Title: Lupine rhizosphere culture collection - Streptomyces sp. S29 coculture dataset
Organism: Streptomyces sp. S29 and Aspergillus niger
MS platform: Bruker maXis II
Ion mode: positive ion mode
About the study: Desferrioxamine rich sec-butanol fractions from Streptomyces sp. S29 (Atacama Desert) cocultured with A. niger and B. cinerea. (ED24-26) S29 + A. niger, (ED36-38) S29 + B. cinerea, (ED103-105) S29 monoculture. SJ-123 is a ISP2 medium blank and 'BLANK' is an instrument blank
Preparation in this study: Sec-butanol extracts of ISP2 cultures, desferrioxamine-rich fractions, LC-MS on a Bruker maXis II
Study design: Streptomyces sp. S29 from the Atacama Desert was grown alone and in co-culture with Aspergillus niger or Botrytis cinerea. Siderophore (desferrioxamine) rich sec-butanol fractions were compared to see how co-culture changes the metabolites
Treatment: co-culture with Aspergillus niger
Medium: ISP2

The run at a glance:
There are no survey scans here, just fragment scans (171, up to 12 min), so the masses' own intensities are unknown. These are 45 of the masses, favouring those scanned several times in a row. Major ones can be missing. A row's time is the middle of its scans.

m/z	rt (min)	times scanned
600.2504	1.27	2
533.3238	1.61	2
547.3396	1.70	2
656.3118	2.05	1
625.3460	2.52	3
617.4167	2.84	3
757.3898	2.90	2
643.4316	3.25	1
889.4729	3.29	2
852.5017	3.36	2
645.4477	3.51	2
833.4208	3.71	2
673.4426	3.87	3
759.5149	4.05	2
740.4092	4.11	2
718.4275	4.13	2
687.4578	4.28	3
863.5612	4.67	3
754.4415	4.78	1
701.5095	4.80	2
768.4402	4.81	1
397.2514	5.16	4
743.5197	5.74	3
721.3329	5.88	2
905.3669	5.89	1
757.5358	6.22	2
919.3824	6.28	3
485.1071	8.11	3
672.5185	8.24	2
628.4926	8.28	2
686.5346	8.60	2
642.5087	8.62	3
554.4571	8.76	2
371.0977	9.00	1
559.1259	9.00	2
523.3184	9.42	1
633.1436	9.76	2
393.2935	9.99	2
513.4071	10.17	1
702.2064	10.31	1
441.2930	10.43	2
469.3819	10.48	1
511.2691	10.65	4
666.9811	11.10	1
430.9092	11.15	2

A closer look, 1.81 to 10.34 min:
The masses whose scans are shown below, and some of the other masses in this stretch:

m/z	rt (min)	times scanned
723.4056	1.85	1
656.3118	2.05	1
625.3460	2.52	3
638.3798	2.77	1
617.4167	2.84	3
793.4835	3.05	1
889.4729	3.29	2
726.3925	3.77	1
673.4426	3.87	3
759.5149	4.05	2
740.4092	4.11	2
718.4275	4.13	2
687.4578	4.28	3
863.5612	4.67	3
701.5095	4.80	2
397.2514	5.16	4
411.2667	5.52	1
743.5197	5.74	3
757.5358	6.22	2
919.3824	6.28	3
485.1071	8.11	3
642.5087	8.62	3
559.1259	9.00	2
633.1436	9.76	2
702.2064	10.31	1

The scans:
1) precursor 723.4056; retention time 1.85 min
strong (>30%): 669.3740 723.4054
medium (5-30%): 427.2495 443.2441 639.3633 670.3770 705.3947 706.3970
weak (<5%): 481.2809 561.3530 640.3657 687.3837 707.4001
Formula only (level 4): C42H51FN6O4, [M+H]+.
Peak assignments: 481.2809 C27H37N4O4+ | 669.3740 C42H46FN6O+ loss of 3 H2O | 687.3837 C42H48FN6O2+ loss of 2 H2O | 705.3947 C42H50FN6O3+ loss of H2O | 723.4054 C42H52FN6O4+ (precursor)

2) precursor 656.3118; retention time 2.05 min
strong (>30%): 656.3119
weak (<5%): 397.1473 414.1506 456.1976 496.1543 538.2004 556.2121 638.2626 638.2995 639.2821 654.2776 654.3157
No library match. Formula: undetermined. Neutral losses: NH3 to 639.2821, H2O to 638.2995.

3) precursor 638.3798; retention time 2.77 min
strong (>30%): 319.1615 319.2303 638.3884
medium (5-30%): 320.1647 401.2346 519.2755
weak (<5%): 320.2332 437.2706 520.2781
Best ion formula, uncertain: C31H52N5O9+. Confidence 0.72.
Peak assignments: 319.1615 C12H23N4O6+ | 319.2303 C23H29N+• | 437.2706 C28H37O4+

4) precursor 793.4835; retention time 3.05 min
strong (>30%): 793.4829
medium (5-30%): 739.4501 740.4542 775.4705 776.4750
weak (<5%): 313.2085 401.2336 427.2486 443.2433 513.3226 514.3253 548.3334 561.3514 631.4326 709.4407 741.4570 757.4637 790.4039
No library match. Formula: undetermined. Neutral losses: H2O to 775.4705, 3 H2O to 739.4501.

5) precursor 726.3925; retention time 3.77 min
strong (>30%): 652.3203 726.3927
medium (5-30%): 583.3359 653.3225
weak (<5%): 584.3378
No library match. Candidate ion formulas, none certain: C33H60NO16+, score 0.32.

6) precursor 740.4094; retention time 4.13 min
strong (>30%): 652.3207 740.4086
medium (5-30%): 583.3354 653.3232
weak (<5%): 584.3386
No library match. Candidate ion formulas, none certain: C47H54N3O5+, score 0.08.

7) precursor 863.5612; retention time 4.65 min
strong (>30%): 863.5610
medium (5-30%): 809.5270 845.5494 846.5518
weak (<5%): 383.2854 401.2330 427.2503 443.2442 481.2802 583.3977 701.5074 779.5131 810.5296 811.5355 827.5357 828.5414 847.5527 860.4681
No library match. Formula: undetermined. Neutral losses: 2 H2O to 827.5357, 3 H2O to 809.5270.

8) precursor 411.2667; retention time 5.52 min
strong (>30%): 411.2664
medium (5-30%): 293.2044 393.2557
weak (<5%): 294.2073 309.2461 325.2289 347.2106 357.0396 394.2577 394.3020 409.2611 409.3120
Best ion formula, uncertain: C25H35N2O3+.

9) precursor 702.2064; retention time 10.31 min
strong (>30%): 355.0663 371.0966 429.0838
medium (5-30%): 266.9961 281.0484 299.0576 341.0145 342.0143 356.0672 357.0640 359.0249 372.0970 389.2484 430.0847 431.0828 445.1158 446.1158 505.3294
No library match. Candidate ion formulas, none certain: C31H37NNaO16+, score 0.11.

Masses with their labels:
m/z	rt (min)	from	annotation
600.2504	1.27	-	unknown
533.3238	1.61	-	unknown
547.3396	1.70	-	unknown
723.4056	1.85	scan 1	probably C42H51FN6O4 [M+H]+
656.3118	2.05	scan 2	unknown
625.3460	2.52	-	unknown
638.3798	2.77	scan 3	tentatively C31H52N5O9+
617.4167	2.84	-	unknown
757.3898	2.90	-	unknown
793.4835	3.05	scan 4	unknown
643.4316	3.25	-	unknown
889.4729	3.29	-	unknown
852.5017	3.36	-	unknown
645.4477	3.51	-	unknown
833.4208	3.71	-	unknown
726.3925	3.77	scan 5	unknown
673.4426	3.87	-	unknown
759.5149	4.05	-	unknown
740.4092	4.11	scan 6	unknown
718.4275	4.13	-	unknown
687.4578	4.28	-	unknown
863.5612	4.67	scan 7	unknown
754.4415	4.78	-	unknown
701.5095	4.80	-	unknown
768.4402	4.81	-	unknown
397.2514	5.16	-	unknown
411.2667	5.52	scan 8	tentatively C25H35N2O3+
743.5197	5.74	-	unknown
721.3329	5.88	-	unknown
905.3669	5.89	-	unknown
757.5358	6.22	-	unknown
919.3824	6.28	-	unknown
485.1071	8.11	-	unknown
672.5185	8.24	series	probably an ethoxylated polymer, one of a series 44.026 Da apart in neutral mass
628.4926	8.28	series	probably an ethoxylated polymer, one of a series 44.026 Da apart in neutral mass
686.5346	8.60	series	probably an ethoxylated polymer, one of a series 44.026 Da apart in neutral mass
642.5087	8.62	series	probably an ethoxylated polymer, one of a series 44.026 Da apart in neutral mass
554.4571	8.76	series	probably an ethoxylated polymer, one of a series 44.026 Da apart in neutral mass
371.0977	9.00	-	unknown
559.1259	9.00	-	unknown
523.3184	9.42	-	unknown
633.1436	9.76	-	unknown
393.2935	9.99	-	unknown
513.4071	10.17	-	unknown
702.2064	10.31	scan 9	unknown
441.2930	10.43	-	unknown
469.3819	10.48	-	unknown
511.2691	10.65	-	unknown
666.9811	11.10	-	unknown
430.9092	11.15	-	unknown